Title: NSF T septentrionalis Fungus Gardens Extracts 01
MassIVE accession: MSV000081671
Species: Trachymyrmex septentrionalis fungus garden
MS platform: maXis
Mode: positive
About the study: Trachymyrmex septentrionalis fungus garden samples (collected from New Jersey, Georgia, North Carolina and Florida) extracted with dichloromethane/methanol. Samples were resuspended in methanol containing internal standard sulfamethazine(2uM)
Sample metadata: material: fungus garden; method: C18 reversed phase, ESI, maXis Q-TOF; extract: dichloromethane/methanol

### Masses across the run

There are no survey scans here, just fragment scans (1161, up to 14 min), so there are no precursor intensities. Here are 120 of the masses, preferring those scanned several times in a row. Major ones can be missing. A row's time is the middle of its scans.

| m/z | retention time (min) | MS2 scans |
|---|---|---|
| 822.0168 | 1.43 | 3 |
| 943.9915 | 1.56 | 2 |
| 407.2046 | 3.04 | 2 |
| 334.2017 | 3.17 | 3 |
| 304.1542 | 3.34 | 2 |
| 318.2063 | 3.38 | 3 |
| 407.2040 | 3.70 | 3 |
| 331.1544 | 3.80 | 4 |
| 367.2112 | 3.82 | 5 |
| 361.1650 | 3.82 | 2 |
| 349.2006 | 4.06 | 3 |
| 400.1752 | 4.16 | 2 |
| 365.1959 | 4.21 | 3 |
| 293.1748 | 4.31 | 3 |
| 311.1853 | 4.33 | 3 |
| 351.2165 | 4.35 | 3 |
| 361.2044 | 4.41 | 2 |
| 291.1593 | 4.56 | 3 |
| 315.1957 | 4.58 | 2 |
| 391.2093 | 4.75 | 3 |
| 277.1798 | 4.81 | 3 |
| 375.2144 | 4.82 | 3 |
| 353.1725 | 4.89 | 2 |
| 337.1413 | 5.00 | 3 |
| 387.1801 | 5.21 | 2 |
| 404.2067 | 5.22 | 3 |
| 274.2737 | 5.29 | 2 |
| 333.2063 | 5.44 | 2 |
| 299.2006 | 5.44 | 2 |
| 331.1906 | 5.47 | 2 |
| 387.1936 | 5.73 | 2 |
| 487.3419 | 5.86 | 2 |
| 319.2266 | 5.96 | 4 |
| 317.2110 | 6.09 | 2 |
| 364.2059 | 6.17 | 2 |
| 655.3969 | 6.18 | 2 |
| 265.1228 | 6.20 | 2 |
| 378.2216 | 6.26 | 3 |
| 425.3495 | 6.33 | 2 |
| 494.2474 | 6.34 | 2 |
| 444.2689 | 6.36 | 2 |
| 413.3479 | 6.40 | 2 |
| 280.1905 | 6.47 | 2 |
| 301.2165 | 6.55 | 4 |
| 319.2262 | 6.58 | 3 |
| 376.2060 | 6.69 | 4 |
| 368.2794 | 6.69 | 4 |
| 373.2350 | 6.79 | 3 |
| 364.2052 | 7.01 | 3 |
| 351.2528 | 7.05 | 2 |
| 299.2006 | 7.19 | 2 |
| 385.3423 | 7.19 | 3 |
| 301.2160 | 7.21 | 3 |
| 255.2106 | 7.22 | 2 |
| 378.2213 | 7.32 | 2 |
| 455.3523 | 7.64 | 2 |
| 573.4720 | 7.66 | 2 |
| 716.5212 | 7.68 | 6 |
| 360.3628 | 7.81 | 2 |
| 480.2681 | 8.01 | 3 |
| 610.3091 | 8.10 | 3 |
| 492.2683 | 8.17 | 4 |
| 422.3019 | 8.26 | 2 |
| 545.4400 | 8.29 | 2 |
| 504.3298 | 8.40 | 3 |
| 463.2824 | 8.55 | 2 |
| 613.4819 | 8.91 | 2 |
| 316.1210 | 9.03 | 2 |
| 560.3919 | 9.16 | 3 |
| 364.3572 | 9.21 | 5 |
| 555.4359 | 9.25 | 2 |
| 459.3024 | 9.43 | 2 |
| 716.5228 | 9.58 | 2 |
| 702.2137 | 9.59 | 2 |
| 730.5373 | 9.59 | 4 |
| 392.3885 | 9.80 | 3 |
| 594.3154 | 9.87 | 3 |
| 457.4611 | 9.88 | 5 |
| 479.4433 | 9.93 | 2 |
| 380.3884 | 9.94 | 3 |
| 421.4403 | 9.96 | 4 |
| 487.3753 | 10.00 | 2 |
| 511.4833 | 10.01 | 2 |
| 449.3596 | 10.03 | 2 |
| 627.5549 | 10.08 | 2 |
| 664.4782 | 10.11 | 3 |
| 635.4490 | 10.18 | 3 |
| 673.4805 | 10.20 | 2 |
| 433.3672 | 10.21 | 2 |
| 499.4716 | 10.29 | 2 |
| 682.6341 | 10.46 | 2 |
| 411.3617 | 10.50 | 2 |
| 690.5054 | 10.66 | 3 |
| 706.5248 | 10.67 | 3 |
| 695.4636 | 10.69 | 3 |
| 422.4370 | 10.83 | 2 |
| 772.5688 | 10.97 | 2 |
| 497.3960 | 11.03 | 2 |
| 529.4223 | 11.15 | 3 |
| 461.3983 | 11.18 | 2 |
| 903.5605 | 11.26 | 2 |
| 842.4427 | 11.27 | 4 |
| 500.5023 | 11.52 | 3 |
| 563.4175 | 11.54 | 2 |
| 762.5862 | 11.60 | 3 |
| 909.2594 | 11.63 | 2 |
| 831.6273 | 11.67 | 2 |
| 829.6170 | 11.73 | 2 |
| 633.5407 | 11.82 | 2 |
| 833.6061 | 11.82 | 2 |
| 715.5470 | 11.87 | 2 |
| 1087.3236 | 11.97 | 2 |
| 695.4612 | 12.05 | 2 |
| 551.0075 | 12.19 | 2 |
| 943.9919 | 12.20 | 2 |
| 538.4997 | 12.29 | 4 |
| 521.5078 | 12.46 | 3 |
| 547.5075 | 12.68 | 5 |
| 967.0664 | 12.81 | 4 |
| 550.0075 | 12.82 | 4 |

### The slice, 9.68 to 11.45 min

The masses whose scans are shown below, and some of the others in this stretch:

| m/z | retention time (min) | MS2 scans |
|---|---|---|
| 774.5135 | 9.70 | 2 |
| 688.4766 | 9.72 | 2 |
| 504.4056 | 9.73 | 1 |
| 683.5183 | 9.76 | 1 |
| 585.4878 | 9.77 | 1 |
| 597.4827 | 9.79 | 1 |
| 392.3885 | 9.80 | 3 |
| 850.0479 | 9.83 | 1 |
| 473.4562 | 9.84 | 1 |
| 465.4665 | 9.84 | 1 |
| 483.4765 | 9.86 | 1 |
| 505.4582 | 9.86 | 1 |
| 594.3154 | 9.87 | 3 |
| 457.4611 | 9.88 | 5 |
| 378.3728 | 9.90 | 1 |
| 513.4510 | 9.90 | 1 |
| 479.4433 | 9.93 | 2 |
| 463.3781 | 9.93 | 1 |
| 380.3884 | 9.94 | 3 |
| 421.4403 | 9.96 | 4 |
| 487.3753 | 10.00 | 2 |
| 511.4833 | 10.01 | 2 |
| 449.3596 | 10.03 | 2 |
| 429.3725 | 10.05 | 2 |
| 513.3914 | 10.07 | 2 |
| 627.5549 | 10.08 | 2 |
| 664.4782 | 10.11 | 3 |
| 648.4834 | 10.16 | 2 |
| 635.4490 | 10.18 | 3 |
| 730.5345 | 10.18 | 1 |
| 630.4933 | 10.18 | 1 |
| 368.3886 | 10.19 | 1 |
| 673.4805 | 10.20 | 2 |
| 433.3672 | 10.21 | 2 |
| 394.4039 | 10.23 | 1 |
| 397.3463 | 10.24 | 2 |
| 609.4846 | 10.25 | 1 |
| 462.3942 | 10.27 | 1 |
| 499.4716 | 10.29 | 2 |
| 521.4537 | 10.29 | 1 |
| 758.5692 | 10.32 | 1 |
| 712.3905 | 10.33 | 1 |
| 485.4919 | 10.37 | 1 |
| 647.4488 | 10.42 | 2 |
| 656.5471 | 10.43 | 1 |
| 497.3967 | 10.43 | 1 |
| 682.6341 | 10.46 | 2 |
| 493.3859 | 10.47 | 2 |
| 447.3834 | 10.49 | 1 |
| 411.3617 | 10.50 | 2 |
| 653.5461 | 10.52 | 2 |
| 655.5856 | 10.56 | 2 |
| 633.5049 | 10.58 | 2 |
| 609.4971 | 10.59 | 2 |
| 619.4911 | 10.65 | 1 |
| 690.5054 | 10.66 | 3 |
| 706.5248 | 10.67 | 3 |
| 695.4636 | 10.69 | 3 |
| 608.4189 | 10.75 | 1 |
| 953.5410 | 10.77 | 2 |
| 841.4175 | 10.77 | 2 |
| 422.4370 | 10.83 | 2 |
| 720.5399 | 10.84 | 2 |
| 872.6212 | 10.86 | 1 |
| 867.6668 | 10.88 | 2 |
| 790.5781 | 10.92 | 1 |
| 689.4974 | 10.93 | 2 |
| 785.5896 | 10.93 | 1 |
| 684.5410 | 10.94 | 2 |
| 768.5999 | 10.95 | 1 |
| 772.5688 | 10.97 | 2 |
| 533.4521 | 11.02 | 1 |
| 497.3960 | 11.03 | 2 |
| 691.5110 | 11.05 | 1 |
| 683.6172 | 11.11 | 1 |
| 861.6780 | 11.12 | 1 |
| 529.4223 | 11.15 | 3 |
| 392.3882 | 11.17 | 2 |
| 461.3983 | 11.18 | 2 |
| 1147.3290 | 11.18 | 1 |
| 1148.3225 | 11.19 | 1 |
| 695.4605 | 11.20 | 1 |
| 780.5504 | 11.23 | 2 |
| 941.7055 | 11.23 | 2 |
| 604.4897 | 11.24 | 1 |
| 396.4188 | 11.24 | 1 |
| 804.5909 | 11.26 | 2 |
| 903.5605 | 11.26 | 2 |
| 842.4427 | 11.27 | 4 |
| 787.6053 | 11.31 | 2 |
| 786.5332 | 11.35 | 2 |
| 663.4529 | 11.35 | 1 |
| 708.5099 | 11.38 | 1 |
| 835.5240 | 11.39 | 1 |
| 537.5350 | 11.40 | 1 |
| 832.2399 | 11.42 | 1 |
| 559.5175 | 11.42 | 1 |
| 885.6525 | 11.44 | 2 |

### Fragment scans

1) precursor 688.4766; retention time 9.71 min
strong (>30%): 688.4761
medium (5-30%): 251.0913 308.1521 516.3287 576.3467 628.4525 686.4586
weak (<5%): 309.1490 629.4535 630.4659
Ion formula probably C38H67NNaO8+. This scan alone may not settle the call. Estimated probability 0.75.
Peak assignments:
  251.0913 C13H15O5+
  309.1490 C20H21O3+
  516.3287 C28H47NNaO6+ (loss of C10H20O2)
  628.4525 C36H63NNaO6+ (loss of C2H4O2)
  688.4761 C38H67NNaO8+ precursor

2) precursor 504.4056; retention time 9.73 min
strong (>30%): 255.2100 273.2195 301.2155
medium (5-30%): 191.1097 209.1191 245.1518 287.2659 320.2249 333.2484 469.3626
Ion formula probably C31H54NO4+.

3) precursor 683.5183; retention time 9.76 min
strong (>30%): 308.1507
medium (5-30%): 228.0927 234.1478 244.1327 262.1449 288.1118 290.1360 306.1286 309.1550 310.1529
Ion formula probably C38H71N2O8+. This ion alone may not settle the call. Estimated probability 0.74.
Peak assignments:
  234.1478 C14H20NO2+
  244.1327 C15H18NO2+
  308.1507 C19H20N2O2+•

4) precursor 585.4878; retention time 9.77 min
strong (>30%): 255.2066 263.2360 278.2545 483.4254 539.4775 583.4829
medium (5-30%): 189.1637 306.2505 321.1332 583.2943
Ion formula probably C38H65O4+. Some main peaks are unassigned, so the spectrum may be mixed.

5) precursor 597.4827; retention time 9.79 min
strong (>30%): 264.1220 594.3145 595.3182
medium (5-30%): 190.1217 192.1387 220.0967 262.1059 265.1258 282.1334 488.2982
Ion formula probably C34H65N2O6+. This ion alone may not settle the call. Estimated probability 0.73.
Peak assignments:
  190.1217 C12H16NO+
  192.1387 C12H18NO+
  220.0967 C12H14NO3+
  262.1059 C14H16NO4+
  264.1220 C14H18NO4+
  282.1334 C14H20NO5+

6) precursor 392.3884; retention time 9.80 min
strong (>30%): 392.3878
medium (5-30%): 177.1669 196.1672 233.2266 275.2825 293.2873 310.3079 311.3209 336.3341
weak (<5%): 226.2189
Ion formula probably C26H50NO+. This scan alone may not settle the call.

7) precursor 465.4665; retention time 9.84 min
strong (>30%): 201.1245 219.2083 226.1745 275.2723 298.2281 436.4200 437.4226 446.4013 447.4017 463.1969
Ion formula probably C31H61O2+. This scan alone may not settle the call. Some main peaks are unassigned, so the spectrum may be mixed.

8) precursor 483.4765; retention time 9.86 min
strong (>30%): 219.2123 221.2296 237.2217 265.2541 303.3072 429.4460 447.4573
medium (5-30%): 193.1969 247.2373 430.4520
Ion formula probably C31H63O3+.

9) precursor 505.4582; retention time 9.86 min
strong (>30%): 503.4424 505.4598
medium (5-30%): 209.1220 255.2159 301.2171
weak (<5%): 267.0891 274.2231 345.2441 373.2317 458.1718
Ion formula probably C31H62NaO3+. This ion alone may not settle the call.

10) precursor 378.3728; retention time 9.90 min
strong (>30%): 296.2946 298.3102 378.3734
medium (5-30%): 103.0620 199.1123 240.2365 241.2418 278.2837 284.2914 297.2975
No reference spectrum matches. Tentative formulas, best first: C25H48NO+ 0.56. If right, neutral C25H47NO, [M+H]+. Under C25H48NO+: assigned ions: 298.3102 C19H40NO+, 296.2946 C19H38NO+, 278.2837 C19H36N+.

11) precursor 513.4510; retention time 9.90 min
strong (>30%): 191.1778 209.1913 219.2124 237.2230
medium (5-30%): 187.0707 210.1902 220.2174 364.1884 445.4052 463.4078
The ion is C31H61O5+.

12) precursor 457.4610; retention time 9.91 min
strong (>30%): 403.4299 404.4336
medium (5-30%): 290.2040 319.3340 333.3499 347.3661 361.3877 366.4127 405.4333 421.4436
Ion formula probably C29H61O3+. Estimated probability 0.56.
Peak assignments:
  403.4299 C29H55+ (loss of 3 H2O)

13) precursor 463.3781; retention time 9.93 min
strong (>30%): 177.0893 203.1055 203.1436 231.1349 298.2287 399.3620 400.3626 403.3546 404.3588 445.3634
Ion formula probably C29H51O4+. Some main peaks are unassigned, so the spectrum may be mixed.

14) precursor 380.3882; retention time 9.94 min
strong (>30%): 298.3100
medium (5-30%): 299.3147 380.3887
C25H50NO+; most likely C25H49NO as [M+H]+. No structure assigned. Estimated probability 0.74.
Peak assignments:
  298.3100 C19H40NO+ (loss of C6H10)
  380.3887 C25H50NO+ precursor

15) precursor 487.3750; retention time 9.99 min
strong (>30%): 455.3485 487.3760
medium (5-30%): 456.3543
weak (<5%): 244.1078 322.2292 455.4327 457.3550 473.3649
Ion formula probably C31H51O4+. This scan alone may not settle the call.

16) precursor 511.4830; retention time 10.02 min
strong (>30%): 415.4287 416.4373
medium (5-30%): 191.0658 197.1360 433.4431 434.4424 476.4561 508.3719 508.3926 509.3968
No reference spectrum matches. Tentative formulas, best first: C31H63N2O3+ 0.13.

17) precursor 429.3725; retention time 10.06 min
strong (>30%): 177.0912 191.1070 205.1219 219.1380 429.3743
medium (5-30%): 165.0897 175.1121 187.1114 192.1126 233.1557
The ion is C29H49O2+. Estimated probability 0.91.
Peak assignments:
  175.1121 C12H15O+
  177.0912 C11H13O2+
  187.1114 C13H15O+
  191.1070 C12H15O2+
  205.1219 C13H17O2+
  219.1380 C14H19O2+
  429.3743 C29H49O2+ precursor
Chance of each structure:
  Cc1c(C)c2c(c(C)c1O)C=CC(C)(CCCC(C)CCCC(C)CCCC(C)C)O2 as [M+H]+ (0.14)
  Tocopherylquinone, CC1=C(C)C(=O)C(CCC(C)(O)CCCC(C)CCCC(C)CCCC(C)C)=C(C)C1=O as [M+H-H2O]+ (0.04)
  something else (0.82)

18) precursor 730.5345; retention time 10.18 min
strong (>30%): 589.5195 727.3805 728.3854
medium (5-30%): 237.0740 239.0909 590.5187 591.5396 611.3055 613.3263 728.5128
Level 3: PE 35:2 | C40H76NO8P | [M+H]+.
Peak assignments:
  239.0909 C12H15O5+
  589.5195 C38H69O4+ (loss of C2H8NO4P)

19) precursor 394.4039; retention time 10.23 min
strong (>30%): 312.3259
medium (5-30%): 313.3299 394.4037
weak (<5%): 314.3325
C26H52NO+; most likely C26H51NO as [M+H]+. No structure assigned. Estimated probability 0.94.
Peak assignments:
  312.3259 C20H42NO+ (loss of C6H10)
  394.4037 C26H52NO+ precursor
Chance of each structure for C26H51NO [M+H]+:
  CCCCCCCCCCCCCCCCCCCC(=O)NC1CCCCC1 (in silico) (0.17)
  something else (0.83)

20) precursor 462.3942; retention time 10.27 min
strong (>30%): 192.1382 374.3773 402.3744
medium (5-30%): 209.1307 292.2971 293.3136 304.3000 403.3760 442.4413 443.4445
The ion is C29H52NO3+. Estimated probability 0.91.
Peak assignments:
  192.1382 C12H18NO+
  304.3000 C21H38N+ (loss of C8H14O3)
  374.3773 C26H48N+ (loss of C3H4O3)
  402.3744 C27H48NO+ (loss of C2H4O2)

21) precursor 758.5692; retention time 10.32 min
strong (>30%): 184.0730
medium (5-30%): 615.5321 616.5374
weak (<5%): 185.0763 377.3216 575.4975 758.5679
PC 34:2, C42H80NO8P, [M+H]+; phosphatidylcholine by its class-specific fragments. Sum composition; the individual chains are not resolved.
Peak assignments:
  184.0730 C5H15NO4P+
  615.5321 C40H71O4+
  758.5679 C42H81NO8P+ precursor

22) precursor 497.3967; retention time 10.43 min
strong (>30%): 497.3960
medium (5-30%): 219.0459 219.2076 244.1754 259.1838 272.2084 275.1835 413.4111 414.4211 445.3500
Ion formula probably C31H54NaO3+. This ion alone may not settle the call.

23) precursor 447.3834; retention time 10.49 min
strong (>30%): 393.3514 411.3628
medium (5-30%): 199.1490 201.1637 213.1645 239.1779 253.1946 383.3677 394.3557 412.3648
C29H51O3+; most likely C29H50O3 as [M+H]+. No structure assigned. Estimated probability 0.90.
Peak assignments:
  201.1637 C15H21+
  213.1645 C16H21+
  383.3677 C28H47+ (loss of CH2O2 + H2O)
  393.3514 C29H45+ (loss of 3 H2O)
  411.3628 C29H47O+ (loss of 2 H2O)

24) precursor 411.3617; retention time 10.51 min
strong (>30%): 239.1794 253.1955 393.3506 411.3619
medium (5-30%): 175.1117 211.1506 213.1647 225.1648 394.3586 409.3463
Elutes with scan 23, and the two masses fit one molecule, C29H50O3, as [M+H]+ there and [M+H-2H2O]+ here. The ion is then C29H47O+.
Peak assignments:
  175.1117 C12H15O+
  239.1794 C18H23+ (loss of C11H24O)
  253.1955 C19H25+ (loss of C10H22O)
  393.3506 C29H45+ (loss of H2O)
  394.3586 C29H46+•
  411.3619 C29H47O+ precursor
Chance of each structure for C29H46O [M+H]+:
  4,4-Dimethylcholesta-8,14,24-trienol, CC(C)=CCCC(C)C1CC=C2C3=C(CCC21C)C1(C)CCC(O)C(C)(C)C1CC3 (0.24)
  7-dehydroporiferasterol, CCC(C=CC(C)C1CCC2C3=CC=C4CC(O)CCC4(C)C3CCC21C)C(C)C (0.05)
  CC(C)CCCC(C)C1CCC2C3=CC=C4C(C)(CCC(O)C4(C)C)C3=CCC21C (0.03)
  something else (0.68)

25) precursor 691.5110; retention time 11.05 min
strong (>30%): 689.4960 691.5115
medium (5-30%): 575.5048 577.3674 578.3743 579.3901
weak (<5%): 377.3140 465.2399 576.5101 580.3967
Ion formula probably C39H72NaO8+. This ion alone may not settle the call.

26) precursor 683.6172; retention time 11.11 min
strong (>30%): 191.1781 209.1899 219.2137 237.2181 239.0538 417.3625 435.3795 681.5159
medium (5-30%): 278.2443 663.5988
Ion formula probably C42H83O6+. Some main peaks are unassigned, so the spectrum may be mixed.

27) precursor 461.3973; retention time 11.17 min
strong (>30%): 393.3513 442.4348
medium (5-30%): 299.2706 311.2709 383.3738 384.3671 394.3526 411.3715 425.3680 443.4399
Ion formula probably C30H53O3+. Some main peaks are unassigned, so the spectrum may be mixed.

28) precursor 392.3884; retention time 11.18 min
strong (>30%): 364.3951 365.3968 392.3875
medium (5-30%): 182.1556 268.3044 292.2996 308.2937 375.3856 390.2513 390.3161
Ion formula probably C26H50NO+. Estimated probability 0.54.
Peak assignments:
  292.2996 C20H38N+ (loss of C6H12O)
  308.2937 C20H38NO+ (loss of C6H12)
  364.3951 C25H50N+ (loss of CO)
  392.3875 C26H50NO+ precursor

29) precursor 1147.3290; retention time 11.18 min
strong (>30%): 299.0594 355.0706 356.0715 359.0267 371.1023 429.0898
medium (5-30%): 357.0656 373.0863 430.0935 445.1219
Likely siloxane background ion. Estimated probability 0.95.

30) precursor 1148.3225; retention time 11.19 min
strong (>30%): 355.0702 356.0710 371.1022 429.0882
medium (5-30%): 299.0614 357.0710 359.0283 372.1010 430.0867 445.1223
Likely siloxane background ion. Estimated probability 0.95.

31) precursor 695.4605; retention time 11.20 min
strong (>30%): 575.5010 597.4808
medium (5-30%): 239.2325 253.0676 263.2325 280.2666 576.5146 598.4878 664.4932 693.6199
Ion formula probably C37H69NaO8P+.

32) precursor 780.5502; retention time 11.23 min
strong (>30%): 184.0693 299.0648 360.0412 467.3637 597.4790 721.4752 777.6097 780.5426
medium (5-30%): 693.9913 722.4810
C42H80NNaO8P+; most likely C42H80NO8P as [M+Na]+. No structure assigned.

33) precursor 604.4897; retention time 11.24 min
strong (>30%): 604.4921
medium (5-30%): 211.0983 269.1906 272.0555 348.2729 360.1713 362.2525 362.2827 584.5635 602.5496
Ion formula probably C35H67NNaO5+. This ion alone may not settle the call.

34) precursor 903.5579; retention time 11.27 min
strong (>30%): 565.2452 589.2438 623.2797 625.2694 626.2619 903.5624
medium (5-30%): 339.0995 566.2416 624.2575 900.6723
Ion formula probably C55H75N4O7+. This scan alone may not settle the call.

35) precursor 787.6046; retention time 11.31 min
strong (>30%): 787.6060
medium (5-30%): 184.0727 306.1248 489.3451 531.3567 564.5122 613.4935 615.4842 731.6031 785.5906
Ion formula probably C44H85NO8P+. What was isolated is the M+1 isotope of that ion.

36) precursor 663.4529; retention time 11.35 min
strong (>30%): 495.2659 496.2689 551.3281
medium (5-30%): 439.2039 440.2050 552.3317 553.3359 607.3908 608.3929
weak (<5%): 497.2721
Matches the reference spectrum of Tris(2,4-di-tert-butylphenyl)phosphate. Formula C42H63O4P, ion [M+H]+, structure CC(C)(C)c1ccc(OP(=O)(Oc2ccc(C(C)(C)C)cc2C(C)(C)C)Oc2ccc(C(C)(C)C)cc2C(C)(C)C)c(C(C)(C)C)c1. No standard was run, so an isomer is possible.
Peak assignments:
  439.2039 C26H32O4P+
  495.2659 C30H40O4P+ (loss of C12H24)
  551.3281 C34H48O4P+ (loss of C8H16)
  607.3908 C38H56O4P+ (loss of C4H8)

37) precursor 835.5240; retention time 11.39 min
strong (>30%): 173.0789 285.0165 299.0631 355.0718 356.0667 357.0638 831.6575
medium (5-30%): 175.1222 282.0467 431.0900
Likely siloxane background ion. This scan alone may not settle the call. Estimated probability 0.93.

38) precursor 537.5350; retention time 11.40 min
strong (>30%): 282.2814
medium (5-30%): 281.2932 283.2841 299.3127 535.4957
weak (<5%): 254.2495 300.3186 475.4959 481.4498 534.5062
The ion is C34H69N2O2+. This scan alone may not settle the call.

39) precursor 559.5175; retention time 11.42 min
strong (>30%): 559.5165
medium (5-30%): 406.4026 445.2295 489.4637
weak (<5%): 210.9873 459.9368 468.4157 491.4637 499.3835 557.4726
The ion is C34H68N2NaO2+. This ion alone may not settle the call.

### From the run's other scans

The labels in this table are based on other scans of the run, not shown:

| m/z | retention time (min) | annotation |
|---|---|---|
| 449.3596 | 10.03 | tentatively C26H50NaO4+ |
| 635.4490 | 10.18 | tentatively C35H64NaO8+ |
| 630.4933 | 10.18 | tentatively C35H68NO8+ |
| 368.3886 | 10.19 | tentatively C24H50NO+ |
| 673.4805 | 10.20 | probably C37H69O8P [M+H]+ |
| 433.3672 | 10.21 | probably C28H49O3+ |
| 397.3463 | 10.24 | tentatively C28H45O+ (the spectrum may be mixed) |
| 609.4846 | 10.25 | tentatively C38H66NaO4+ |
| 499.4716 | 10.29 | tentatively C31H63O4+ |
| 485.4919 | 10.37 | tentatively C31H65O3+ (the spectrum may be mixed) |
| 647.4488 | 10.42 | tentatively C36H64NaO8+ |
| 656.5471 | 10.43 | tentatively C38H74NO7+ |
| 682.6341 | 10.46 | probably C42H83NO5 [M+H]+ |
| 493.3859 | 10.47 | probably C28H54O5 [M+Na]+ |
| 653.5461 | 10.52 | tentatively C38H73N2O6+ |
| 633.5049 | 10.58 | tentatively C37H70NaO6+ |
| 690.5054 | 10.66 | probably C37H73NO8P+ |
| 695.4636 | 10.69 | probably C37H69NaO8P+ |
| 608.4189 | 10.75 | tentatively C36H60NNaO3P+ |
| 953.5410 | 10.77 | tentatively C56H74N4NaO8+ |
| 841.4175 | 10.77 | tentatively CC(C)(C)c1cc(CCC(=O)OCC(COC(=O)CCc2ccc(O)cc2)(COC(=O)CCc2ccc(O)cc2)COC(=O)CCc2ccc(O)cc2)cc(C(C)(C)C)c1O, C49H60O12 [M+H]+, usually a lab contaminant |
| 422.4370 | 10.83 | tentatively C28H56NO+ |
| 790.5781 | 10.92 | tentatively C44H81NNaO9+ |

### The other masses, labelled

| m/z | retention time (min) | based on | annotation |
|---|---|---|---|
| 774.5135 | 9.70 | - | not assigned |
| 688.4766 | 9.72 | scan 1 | tentatively C38H67NNaO8+ |
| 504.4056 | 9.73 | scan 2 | tentatively C31H54NO4+ |
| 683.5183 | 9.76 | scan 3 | tentatively C38H71N2O8+ |
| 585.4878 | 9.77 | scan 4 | tentatively C38H65O4+ (the spectrum may be mixed) |
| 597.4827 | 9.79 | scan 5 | tentatively C34H65N2O6+ |
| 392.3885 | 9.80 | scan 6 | tentatively C26H50NO+ |
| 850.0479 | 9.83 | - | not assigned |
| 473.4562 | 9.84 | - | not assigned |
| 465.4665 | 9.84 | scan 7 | tentatively C31H61O2+ (the spectrum may be mixed) |
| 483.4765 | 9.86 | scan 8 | tentatively C31H63O3+ |
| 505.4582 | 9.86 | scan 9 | tentatively C31H62NaO3+ |
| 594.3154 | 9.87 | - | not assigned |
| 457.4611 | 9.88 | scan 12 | tentatively C29H61O3+ |
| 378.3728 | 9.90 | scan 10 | not assigned |
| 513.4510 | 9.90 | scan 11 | probably C31H61O5+ |
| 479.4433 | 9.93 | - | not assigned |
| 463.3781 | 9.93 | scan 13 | tentatively C29H51O4+ (the spectrum may be mixed) |
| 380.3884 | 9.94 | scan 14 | probably C25H49NO [M+H]+ |
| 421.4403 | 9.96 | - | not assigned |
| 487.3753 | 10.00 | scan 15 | tentatively C31H51O4+ |
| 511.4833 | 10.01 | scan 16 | not assigned |
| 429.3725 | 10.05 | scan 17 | C29H49O2+ |
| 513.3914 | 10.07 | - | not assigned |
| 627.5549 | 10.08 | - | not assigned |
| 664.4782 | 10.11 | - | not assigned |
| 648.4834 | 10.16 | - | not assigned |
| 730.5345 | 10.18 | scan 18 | PE 35:2, C40H76NO8P [M+H]+ |
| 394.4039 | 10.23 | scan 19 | probably C26H51NO [M+H]+ |
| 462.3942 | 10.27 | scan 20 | C29H52NO3+ |
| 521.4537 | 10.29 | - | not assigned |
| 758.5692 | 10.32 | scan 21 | PC 34:2, C42H80NO8P [M+H]+ |
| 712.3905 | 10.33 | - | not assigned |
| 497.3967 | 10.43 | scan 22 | tentatively C31H54NaO3+ |
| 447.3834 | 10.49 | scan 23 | probably C29H50O3 [M+H]+ |
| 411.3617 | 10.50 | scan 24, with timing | probably [M+H-2H2O]+ of the molecule that gives 447.3834 (C29H50O3) |
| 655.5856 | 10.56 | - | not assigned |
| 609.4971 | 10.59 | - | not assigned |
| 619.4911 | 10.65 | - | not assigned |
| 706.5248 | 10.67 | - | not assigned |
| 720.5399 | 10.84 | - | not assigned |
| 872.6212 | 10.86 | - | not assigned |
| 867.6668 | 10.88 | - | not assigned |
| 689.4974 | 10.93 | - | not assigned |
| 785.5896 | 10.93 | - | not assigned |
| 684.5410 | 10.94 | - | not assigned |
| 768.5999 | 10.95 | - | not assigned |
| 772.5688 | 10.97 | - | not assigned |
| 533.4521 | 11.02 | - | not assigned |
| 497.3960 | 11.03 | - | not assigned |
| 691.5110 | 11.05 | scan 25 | tentatively C39H72NaO8+ |
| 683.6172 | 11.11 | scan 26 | tentatively C42H83O6+ (the spectrum may be mixed) |
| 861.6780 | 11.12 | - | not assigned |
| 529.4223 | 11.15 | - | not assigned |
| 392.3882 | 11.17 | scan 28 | tentatively C26H50NO+ |
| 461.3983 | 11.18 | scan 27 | tentatively C30H53O3+ (the spectrum may be mixed) |
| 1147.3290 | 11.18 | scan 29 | probably a siloxane background ion |
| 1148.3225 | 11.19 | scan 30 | probably a siloxane background ion |
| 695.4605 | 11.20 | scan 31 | tentatively C37H69NaO8P+ |
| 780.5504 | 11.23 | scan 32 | probably C42H80NO8P [M+Na]+ |
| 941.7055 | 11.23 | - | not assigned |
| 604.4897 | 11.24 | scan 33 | tentatively C35H67NNaO5+ |
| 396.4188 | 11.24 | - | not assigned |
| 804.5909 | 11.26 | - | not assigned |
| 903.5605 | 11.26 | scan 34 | tentatively C55H75N4O7+ |
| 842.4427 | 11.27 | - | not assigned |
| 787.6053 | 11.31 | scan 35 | perhaps an isotope peak of C44H85NO8P+ |
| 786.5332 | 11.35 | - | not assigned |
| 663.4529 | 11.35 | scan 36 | putatively Tris(2,4-di-tert-butylphenyl)phosphate, C42H63O4P [M+H]+, usually a lab contaminant |
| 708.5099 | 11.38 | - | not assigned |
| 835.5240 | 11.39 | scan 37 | probably a siloxane background ion |
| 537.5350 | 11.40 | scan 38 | probably C34H69N2O2+ |
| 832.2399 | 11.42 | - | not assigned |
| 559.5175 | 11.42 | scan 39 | probably C34H68N2NaO2+ |
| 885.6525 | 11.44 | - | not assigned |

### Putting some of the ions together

- At 10.49 min, 2 masses probably come from one molecule, C29H50O3: 447.3834 [M+H]+ and 411.3617 [M+H-2H2O]+.